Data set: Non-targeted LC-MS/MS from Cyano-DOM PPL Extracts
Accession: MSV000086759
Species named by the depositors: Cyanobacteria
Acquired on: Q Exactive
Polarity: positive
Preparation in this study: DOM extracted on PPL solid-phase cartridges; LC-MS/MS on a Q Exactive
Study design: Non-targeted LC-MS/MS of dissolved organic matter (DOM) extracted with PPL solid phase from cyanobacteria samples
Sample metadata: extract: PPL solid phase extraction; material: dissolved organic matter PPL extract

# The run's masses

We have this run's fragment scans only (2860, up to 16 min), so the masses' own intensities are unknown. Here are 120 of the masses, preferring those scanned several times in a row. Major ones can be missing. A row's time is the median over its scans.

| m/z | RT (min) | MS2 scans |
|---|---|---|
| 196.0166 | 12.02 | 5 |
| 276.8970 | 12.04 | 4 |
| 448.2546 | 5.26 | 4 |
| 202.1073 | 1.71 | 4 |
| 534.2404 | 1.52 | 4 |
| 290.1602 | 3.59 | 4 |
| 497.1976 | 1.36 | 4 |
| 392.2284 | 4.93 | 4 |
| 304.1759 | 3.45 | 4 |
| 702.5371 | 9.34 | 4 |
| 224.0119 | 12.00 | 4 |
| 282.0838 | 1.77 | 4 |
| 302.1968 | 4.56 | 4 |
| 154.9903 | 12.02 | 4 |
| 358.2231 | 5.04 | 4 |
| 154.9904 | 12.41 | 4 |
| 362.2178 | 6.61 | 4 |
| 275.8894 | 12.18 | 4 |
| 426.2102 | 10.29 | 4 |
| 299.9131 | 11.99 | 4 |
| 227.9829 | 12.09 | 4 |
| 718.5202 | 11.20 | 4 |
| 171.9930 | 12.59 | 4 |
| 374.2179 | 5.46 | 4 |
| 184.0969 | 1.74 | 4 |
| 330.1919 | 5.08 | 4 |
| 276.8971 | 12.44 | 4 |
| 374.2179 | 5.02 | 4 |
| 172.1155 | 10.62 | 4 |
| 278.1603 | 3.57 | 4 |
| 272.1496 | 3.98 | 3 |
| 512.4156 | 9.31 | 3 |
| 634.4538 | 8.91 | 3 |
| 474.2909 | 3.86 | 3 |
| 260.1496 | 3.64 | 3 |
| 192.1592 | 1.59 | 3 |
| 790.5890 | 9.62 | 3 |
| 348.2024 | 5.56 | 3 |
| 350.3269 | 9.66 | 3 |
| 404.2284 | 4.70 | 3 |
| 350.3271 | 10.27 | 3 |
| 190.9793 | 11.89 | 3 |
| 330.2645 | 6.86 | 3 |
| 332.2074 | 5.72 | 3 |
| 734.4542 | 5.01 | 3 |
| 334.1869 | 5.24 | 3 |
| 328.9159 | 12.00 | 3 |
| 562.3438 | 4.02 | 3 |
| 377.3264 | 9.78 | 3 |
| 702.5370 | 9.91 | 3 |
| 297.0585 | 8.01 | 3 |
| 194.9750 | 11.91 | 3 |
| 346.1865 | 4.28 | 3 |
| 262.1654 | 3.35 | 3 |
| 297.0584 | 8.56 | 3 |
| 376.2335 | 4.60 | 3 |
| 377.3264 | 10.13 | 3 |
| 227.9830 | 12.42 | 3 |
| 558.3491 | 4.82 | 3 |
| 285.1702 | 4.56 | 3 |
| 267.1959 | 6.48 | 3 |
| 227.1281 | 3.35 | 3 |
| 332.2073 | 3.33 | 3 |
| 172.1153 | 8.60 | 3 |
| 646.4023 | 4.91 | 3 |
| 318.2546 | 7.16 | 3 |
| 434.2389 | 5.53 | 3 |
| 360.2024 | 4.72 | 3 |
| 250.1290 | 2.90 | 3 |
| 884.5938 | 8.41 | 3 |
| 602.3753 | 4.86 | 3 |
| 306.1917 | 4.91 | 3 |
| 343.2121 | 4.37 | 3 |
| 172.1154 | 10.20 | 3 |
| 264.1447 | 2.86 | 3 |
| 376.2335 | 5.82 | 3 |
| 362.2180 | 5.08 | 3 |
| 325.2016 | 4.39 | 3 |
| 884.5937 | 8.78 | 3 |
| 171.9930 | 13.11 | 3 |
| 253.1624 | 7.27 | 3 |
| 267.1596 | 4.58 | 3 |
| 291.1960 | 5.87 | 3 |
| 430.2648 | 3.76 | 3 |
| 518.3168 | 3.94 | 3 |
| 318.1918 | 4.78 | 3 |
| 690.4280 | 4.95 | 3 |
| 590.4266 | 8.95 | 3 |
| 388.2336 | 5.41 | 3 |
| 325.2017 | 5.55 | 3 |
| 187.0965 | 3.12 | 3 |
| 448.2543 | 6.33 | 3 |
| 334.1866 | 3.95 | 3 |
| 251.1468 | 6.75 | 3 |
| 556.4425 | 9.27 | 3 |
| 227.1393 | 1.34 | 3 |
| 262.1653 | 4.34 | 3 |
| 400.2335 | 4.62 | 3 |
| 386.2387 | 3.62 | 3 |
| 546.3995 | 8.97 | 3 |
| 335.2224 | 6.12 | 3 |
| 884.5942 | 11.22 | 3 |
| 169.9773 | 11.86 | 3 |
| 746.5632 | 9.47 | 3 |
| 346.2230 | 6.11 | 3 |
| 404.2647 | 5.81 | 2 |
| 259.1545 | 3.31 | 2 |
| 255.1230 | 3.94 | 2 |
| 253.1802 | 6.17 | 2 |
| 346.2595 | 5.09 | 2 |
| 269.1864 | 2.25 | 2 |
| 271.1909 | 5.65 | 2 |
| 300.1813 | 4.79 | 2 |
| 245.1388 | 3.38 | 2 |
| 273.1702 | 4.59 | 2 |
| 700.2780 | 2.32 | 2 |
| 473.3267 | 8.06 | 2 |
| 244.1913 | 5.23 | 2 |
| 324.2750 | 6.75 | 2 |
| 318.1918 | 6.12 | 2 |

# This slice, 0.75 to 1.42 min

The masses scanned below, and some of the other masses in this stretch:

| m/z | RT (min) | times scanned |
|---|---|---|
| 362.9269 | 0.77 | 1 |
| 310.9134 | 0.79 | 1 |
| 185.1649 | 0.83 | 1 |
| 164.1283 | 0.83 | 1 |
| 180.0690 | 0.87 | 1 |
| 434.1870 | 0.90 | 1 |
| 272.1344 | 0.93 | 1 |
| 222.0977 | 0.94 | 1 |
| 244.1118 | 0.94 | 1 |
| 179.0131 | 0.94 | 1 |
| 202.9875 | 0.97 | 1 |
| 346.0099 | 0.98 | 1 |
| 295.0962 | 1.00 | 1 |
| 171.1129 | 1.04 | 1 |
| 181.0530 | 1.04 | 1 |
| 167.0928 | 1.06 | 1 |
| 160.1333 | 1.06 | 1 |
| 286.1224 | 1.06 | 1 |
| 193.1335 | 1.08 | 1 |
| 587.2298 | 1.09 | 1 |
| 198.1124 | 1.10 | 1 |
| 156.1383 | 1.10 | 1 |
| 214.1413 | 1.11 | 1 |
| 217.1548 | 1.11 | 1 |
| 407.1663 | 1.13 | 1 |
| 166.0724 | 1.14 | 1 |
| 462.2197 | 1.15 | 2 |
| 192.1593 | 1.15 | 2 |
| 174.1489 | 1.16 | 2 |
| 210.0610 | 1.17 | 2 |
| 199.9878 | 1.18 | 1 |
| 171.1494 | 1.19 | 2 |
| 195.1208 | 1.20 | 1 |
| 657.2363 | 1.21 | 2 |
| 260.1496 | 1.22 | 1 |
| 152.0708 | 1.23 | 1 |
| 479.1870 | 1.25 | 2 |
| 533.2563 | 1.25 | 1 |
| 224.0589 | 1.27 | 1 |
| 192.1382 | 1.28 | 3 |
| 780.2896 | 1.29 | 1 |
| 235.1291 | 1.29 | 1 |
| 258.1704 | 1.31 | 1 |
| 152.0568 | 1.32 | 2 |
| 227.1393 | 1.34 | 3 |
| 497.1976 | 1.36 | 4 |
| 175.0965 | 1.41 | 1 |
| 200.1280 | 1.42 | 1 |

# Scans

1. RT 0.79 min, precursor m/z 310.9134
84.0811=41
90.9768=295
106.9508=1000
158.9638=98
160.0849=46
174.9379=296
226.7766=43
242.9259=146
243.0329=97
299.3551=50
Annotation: Reads as inorganic or metal-containing ion. Confidence 0.80.

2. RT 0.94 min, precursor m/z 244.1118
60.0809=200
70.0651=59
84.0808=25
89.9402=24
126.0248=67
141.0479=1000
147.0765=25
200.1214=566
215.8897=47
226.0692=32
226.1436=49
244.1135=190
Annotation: Likely S-methyl-ergothioneine, CSc1ncc(CC(C(=O)[O-])[N+](C)(C)C)[nH]1 (C10H17N3O2S, [M+H]+). Confidence 0.79. Likely class: Carboxylic acids and derivatives.
Possible structures for C10H17N3O2S [M+H]+ (probability): S-methyl-ergothioneine, CSc1ncc(CC(C(=O)[O-])[N+](C)(C)C)[nH]1 (0.79); something else (0.21)
Annotated peaks: 60.0809 C3H10N+ protonated trimethylamine; 70.0651 C4H8N+; 141.0479 C6H9N2S+; 200.1214 C9H18N3S+ loss of CO2; 244.1135 precursor

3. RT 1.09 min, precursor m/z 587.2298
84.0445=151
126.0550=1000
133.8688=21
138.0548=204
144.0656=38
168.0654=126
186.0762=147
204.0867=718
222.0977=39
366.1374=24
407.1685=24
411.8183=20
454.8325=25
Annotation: Ion C22H39N2O16+, likely [M+H]+ of C22H38N2O16; structure open. Confidence 0.99.
Possible structures for C22H38N2O16 [M+H]+ (probability): beta-Gal-(1->3)-[beta-GlcNAc-(1->6)]-GalNAc, CC(=O)NC1C(OCC2OC(O)C(NC(C)=O)C(OC3OC(CO)C(O)C(O)C3O)C2O)OC(CO)C(O)C1O (0.22); something else (0.78)
Annotated peaks: 84.0445 C4H6NO+; 126.0550 C6H8NO2+; 138.0548 C7H8NO2+; 168.0654 C8H10NO3+; 186.0762 C8H12NO4+; 204.0867 C8H14NO5+

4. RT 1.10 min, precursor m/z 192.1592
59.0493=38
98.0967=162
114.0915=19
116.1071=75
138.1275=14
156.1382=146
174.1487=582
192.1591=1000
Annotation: Neutral formula C9H21NO3 ([M+H]+); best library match Triisopropanolamine, SMILES CC(O)CN(CC(C)O)CC(C)O.
Annotated peaks: 59.0493 C3H7O+; 98.0967 C6H12N+; 114.0915 C6H12NO+; 116.1071 C6H14NO+ loss of C3H8O2; 138.1275 C9H16N+ loss of 3 H2O; 156.1382 C9H18NO+ loss of 2 H2O; 174.1487 C9H20NO2+ loss of H2O; 192.1591 precursor

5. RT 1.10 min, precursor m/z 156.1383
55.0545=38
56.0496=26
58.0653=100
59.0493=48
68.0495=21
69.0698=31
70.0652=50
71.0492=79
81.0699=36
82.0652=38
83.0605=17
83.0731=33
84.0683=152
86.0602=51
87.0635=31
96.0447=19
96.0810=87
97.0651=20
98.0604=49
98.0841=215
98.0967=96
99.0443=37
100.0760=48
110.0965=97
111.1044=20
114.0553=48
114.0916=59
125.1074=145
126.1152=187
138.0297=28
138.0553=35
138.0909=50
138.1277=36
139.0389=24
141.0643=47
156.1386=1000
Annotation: Tentative composition C9H18NO+. May be an in-source fragment. Confidence 0.82.
Annotated peaks: 55.0545 C4H7+; 56.0496 C3H6N+; 58.0653 C3H8N+ loss of C6H10O; 59.0493 C3H7O+ loss of C6H11N; 68.0495 C4H6N+ loss of C5H12O; 69.0698 C5H9+ loss of C4H9NO; 70.0652 C4H8N+ loss of C5H10O; 71.0492 C4H7O+ loss of C5H11N; 81.0699 C6H9+ loss of C3H9NO; 82.0652 C5H8N+ loss of C4H10O; 86.0602 C4H8NO+ loss of C5H10; 96.0810 C6H10N+ loss of C3H8O; 97.0651 C6H9O+ loss of C3H9N; 98.0604 C5H8NO+ loss of C4H10; 98.0967 C6H12N+ loss of C3H6O; 100.0760 C5H10NO+ loss of C4H8; 110.0965 C7H12N+ loss of C2H6O; 114.0916 C6H12NO+ loss of C3H6; 138.1277 C9H16N+ loss of H2O; 156.1386 precursor

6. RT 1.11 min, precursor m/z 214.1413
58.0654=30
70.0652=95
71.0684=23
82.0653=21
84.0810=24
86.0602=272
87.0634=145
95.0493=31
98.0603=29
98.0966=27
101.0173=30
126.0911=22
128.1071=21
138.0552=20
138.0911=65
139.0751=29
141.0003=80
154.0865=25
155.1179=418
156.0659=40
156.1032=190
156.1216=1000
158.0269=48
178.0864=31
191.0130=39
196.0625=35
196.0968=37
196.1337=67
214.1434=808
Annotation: Comes out with scan 4, and the two masses fit one molecule, C9H21NO3, as [M+H]+ there and [M+Na]+ here. Going by this scan only: Low-mass fragments fit 155.1179 C8H15N2O+.

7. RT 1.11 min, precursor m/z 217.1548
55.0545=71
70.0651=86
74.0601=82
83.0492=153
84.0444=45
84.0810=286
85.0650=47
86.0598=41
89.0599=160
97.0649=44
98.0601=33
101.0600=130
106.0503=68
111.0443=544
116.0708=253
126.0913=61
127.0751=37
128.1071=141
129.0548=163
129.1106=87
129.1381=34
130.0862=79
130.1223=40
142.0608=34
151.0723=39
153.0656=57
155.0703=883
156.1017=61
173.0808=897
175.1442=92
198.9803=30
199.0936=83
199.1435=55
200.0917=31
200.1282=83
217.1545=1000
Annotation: Ion C10H21N2O3+, likely [M+H]+ of C10H20N2O3; structure open. Confidence 0.78.
Annotated peaks: 55.0545 C4H7+; 70.0651 C4H8N+; 74.0601 C3H8NO+; 83.0492 C5H7O+; 84.0444 C4H6NO+; 84.0810 C5H10N+; 85.0650 C5H9O+; 86.0598 C4H8NO+; 89.0599 C4H9O2+; 97.0649 C6H9O+; 101.0600 C5H9O2+; 106.0503 C3H8NO3+; 111.0443 C6H7O2+; 116.0708 C5H10NO2+; 126.0913 C7H12NO+ loss of C3H9NO2; 127.0751 C7H11O2+ loss of C3H10N2O; 128.1071 C7H14NO+ loss of C3H7NO2; 129.0548 C6H9O3+ loss of C4H12N2; 130.0862 C6H12NO2+ loss of C4H9NO; 130.1223 C7H16NO+ loss of C3H5NO2; 156.1017 C8H14NO2+ loss of C2H7NO; 175.1442 C8H19N2O2+ loss of C2H2O; 199.1435 C10H19N2O2+ loss of H2O; 200.1282 C10H18NO3+ loss of NH3; 217.1545 precursor

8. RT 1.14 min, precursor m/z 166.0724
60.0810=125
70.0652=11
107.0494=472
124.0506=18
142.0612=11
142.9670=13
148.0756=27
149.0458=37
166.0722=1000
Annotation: Ion C6H8N5O+, likely [M+H]+ of C6H7N5O; structure open.

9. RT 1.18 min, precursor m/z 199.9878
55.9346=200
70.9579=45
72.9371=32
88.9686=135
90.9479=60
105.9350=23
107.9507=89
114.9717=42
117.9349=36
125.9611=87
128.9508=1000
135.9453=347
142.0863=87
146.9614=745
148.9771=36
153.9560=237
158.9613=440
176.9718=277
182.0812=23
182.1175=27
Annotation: Reads as inorganic or metal-containing ion. Confidence 0.80.

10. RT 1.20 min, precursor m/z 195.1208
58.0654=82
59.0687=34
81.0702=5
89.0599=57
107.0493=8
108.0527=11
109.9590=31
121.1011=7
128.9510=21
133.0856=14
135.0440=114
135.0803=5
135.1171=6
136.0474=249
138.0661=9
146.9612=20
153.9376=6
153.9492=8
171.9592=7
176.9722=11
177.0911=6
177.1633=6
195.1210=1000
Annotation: Ion formula C11H16NO2+; adduct and structure open. What was isolated is the M+1 isotope of that ion.

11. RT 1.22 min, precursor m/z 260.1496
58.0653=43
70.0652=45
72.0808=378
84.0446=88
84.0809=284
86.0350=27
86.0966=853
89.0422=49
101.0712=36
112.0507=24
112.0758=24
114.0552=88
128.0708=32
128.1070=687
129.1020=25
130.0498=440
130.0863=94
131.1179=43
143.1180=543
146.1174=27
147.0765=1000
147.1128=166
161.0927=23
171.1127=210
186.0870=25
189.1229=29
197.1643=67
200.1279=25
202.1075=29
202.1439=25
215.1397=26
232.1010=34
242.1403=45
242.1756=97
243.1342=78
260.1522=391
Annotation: Tentative composition C12H22NO5+. A better scan would help confirm this. Confidence 0.79.
Annotated peaks: 58.0653 C3H8N+; 70.0652 C4H8N+; 72.0808 C4H10N+; 84.0446 C4H6NO+; 84.0809 C5H10N+; 86.0966 C5H12N+; 114.0552 C5H8NO2+; 128.1070 C7H14NO+; 130.0498 C5H8NO3+; 130.0863 C6H12NO2+; 260.1522 precursor

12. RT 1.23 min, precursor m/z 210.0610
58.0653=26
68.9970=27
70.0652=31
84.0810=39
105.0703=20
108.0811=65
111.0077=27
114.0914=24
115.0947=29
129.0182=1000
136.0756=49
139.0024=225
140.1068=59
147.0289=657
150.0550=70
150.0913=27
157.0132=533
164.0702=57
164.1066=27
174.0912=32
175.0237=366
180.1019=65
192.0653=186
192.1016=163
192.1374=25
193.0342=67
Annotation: Likely Citric acid, O=C(O)CC(O)(CC(=O)O)C(=O)O (C6H8O7, [M+NH4]+). Confidence 0.89. Likely class: Carboxylic acids and derivatives.
Possible structures for C6H8O7 [M+NH4]+ (probability): Citric acid, O=C(O)CC(O)(CC(=O)O)C(=O)O (0.89); something else (0.11)
Annotated peaks: 129.0182 C5H5O4+; 147.0289 C5H7O5+ loss of CH5NO2; 157.0132 C6H5O5+ loss of 2 H2O + NH3; 175.0237 C6H7O6+ loss of H2O + NH3; 193.0342 C6H9O7+ loss of NH3

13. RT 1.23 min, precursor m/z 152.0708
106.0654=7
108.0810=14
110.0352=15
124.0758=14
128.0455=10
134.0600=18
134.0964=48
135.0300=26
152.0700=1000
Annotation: Ion C8H10NO2+, likely [M+H]+ of C8H9NO2; structure open.

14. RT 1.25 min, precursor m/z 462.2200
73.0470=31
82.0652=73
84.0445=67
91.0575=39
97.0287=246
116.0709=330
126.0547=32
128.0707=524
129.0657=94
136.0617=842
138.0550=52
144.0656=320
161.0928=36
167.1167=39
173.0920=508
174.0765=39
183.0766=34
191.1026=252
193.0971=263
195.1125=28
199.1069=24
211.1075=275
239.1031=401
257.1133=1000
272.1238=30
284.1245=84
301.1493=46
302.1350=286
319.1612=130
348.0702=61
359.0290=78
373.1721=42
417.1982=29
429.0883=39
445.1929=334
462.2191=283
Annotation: Tentative composition C18H32N5O9+. Confidence 0.56.
Possible structures for C18H31N5O9 [M+H]+ (probability): CC(O)C(=O)NC(C)C(=O)NC(CCC(=O)NC(CCCC(N)C(=O)O)C(=O)O)C(N)=O (in silico) (0.11); something else (0.89)
Annotated peaks: 82.0652 C5H8N+; 84.0445 C4H6NO+; 97.0287 C5H5O2+; 116.0709 C5H10NO2+; 128.0707 C6H10NO2+; 129.0657 C5H9N2O2+; 136.0617 C5H6N5+; 138.0550 C7H8NO2+; 144.0656 C6H10NO3+; 173.0920 C7H13N2O3+; 191.1026 C7H15N2O4+; 193.0971 C10H13N2O2+; 211.1075 C10H15N2O3+; 239.1031 C11H15N2O4+; 257.1133 C11H17N2O5+; 284.1245 C12H18N3O5+; 302.1350 C12H20N3O6+; 319.1612 C12H23N4O6+; 373.1721 C15H25N4O7+ loss of C3H7NO2; 445.1929 C18H29N4O9+ loss of NH3; 462.2191 precursor

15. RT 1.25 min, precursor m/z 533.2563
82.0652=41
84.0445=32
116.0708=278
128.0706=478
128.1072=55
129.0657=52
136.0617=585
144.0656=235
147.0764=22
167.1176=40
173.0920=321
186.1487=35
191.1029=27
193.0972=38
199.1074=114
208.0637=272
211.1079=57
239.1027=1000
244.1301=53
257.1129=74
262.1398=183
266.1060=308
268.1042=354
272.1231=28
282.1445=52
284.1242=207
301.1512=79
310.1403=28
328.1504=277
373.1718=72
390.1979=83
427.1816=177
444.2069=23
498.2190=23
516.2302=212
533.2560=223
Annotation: Ion C21H37N6O10+, likely [M+H]+ of C21H36N6O10; structure open. Confidence 0.72.
Annotated peaks: 82.0652 C5H8N+; 116.0708 C5H10NO2+; 128.0706 C6H10NO2+; 128.1072 C7H14NO+; 129.0657 C5H9N2O2+; 136.0617 C5H6N5+; 144.0656 C6H10NO3+; 173.0920 C7H13N2O3+; 199.1074 C9H15N2O3+; 208.0637 C13H8N2O+•; 211.1079 C10H15N2O3+; 239.1027 C11H15N2O4+; 244.1301 C10H18N3O4+; 257.1129 C11H17N2O5+; 262.1398 C10H20N3O5+; 266.1060 C16H14N2O2+•; 282.1445 C13H20N3O4+; 284.1242 C12H18N3O5+; 301.1512 C12H21N4O5+; 328.1504 C14H22N3O6+; 373.1718 C15H25N4O7+; 390.1979 C15H28N5O7+; 427.1816 C18H27N4O8+; 516.2302 C21H34N5O10+ loss of NH3; 533.2560 precursor

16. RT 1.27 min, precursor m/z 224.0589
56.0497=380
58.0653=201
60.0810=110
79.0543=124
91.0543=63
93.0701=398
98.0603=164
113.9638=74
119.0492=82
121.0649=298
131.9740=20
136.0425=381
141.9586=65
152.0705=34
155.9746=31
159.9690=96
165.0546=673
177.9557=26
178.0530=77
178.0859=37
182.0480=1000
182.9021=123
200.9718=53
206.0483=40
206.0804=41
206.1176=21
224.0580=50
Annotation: [M+H]+ of C7H13NO5S; best candidate, uncertain: N-acetyl-methionine sulfone, CC(=O)NC(CCS(C)(=O)=O)C(=O)O. Confidence 0.61.
Possible structures for C7H13NO5S [M+H]+ (probability): N-acetyl-methionine sulfone, CC(=O)NC(CCS(C)(=O)=O)C(=O)O (0.61); something else (0.39)
Annotated peaks: 56.0497 C3H6N+; 58.0653 C3H8N+; 60.0810 C3H10N+; 79.0543 C6H7+; 91.0543 C7H7+; 93.0701 C7H9+; 98.0603 C5H8NO+; 113.9638 C3NO2S+; 136.0425 C4H10NO2S+ loss of C3H4O3; 178.0530 C6H12NO3S+ loss of CH2O2; 182.0480 C5H12NO4S+ loss of C2H2O; 224.0580 precursor

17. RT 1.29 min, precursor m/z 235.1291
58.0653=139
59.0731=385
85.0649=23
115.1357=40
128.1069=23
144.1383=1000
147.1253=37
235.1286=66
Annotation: Tentative formulas, best first: C9H19N2O5+, score 0.80. If C9H19N2O5+: fragments: 144.1383 C8H18NO+, 58.0653 C3H8N+.

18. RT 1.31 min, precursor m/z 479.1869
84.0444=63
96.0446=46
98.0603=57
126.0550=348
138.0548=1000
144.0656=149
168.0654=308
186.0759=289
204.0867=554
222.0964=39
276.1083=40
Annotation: [M+H-H2O]+ of C19H32N2O13; probably (NAG)(NAM)-None, CC(=O)NC1C(OC2C(CO)OC(O)C(NC(C)=O)C2OC(C)C(=O)O)OC(CO)C(O)C1O or a near isomer. Confidence 0.82. Likely class: Organooxygen compounds.
Possible structures (probability): (NAG)(NAM)-None, CC(=O)NC1C(OC2C(CO)OC(O)C(NC(C)=O)C2OC(C)C(=O)O)OC(CO)C(O)C1O as [M+H-H2O]+ (0.48); (NAG)(anNAM)-None, CC(=O)NC1C(OC2C3COC(O3)C(NC(C)=O)C2OC(C)C(=O)O)OC(CO)C(O)C1O as [M+H]+ (0.07); beta-MurNAc-(1->4)-GlcpNAc, CC(=O)NC1C(O)OC(CO)C(OC2OC(CO)C(O)C(OC(C)C(=O)O)C2NC(C)=O)C1O as [M+H-H2O]+ (0.07); CC(=O)NC1C(OC(=O)C(C)OC2C(O)C(CO)OC(O)C2NC(C)=O)OC(CO)C(O)C1O as [M+H-H2O]+ (0.03); something else (0.35)
Annotated peaks: 84.0444 C4H6NO+; 96.0446 C5H6NO+; 98.0603 C5H8NO+; 126.0550 C6H8NO2+; 138.0548 C7H8NO2+; 144.0656 C6H10NO3+; 168.0654 C8H10NO3+; 186.0759 C8H12NO4+; 204.0867 C8H14NO5+

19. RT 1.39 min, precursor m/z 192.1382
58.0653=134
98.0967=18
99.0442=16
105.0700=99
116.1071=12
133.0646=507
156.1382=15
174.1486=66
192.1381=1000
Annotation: Ion C12H18NO+, likely [M+H]+ of C12H17NO; structure open. Confidence 0.79.
Possible structures (probability): (4-acetylphenyl)methyl-trimethylazanium, CC(=O)c1ccc(C[N+](C)(C)C)cc1 as [M]+ (0.18); 6-MAPDB, CNC(C)Cc1ccc2c(c1)OCC2 as [M+H]+ (0.03); something else (0.79)
Annotated peaks: 58.0653 C3H8N+; 105.0700 C8H9+ loss of C4H9NO; 133.0646 C9H9O+ loss of C3H9N; 192.1381 precursor

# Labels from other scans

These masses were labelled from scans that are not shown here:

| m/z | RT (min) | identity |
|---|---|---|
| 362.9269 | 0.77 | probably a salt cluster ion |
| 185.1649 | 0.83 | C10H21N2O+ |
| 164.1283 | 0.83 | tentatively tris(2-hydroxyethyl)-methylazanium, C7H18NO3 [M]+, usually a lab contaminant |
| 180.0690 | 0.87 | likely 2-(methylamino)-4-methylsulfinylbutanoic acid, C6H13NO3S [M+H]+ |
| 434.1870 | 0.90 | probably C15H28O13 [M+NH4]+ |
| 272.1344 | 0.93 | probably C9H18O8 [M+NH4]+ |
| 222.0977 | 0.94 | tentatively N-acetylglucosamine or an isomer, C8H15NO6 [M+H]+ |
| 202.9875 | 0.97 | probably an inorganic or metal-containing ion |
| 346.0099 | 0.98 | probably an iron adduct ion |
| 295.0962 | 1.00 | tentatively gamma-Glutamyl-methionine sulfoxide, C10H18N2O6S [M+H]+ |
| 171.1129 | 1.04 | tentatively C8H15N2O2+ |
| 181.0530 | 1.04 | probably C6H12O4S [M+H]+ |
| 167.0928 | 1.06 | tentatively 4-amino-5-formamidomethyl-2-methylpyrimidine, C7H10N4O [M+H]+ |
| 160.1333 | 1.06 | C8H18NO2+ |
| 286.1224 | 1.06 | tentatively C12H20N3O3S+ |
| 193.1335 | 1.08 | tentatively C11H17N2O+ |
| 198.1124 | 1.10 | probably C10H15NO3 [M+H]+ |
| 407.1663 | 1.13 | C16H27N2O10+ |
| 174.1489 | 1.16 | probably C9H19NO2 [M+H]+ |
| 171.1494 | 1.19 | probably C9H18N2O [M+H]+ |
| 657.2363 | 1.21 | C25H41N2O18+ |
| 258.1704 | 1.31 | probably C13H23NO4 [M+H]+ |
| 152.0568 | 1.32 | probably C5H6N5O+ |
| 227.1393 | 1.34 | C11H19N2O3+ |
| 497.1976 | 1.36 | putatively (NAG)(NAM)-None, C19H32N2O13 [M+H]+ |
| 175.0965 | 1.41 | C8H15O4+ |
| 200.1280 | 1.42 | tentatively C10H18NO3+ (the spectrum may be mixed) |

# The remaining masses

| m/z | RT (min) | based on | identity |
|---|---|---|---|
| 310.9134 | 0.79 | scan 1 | probably an inorganic or metal-containing ion |
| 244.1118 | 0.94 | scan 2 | likely S-methyl-ergothioneine, C10H17N3O2S [M+H]+ |
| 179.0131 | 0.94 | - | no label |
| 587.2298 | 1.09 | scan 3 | probably C22H38N2O16 [M+H]+ |
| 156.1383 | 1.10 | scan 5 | tentatively C9H18NO+ |
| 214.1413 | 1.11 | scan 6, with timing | probably [M+Na]+ of the molecule that gives 192.1593 (putatively Triisopropanolamine), usually a lab contaminant |
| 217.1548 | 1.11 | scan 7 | probably C10H20N2O3 [M+H]+ |
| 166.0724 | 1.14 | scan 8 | probably C6H7N5O [M+H]+ |
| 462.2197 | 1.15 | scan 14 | tentatively C18H32N5O9+ |
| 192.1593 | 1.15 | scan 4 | putatively Triisopropanolamine, C9H21NO3 [M+H]+, usually a lab contaminant |
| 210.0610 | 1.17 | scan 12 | likely Citric acid, C6H8O7 [M+NH4]+ |
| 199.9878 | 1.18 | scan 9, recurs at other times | probably an inorganic or metal-containing ion (perhaps background, or a peak's tail) |
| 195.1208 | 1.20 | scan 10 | perhaps an isotope peak of C11H16NO2+ |
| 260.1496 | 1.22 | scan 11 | tentatively C12H22NO5+ |
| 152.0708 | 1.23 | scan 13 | probably C8H9NO2 [M+H]+ |
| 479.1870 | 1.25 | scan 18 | likely (NAG)(NAM)-None or an isomer, C19H32N2O13 [M+H-H2O]+ |
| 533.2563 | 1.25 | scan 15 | probably C21H36N6O10 [M+H]+ |
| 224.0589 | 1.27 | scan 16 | tentatively N-acetyl-methionine sulfone, C7H13NO5S [M+H]+ |
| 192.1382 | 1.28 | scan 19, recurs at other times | probably C12H17NO [M+H]+ (perhaps background, or a peak's tail) |
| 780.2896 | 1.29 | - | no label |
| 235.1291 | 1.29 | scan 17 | no label |

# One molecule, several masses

- At 1.15 min, 2 masses probably come from one molecule, putatively Triisopropanolamine (C9H21NO3), usually a lab contaminant: 192.1593 [M+H]+ and 214.1413 [M+Na]+.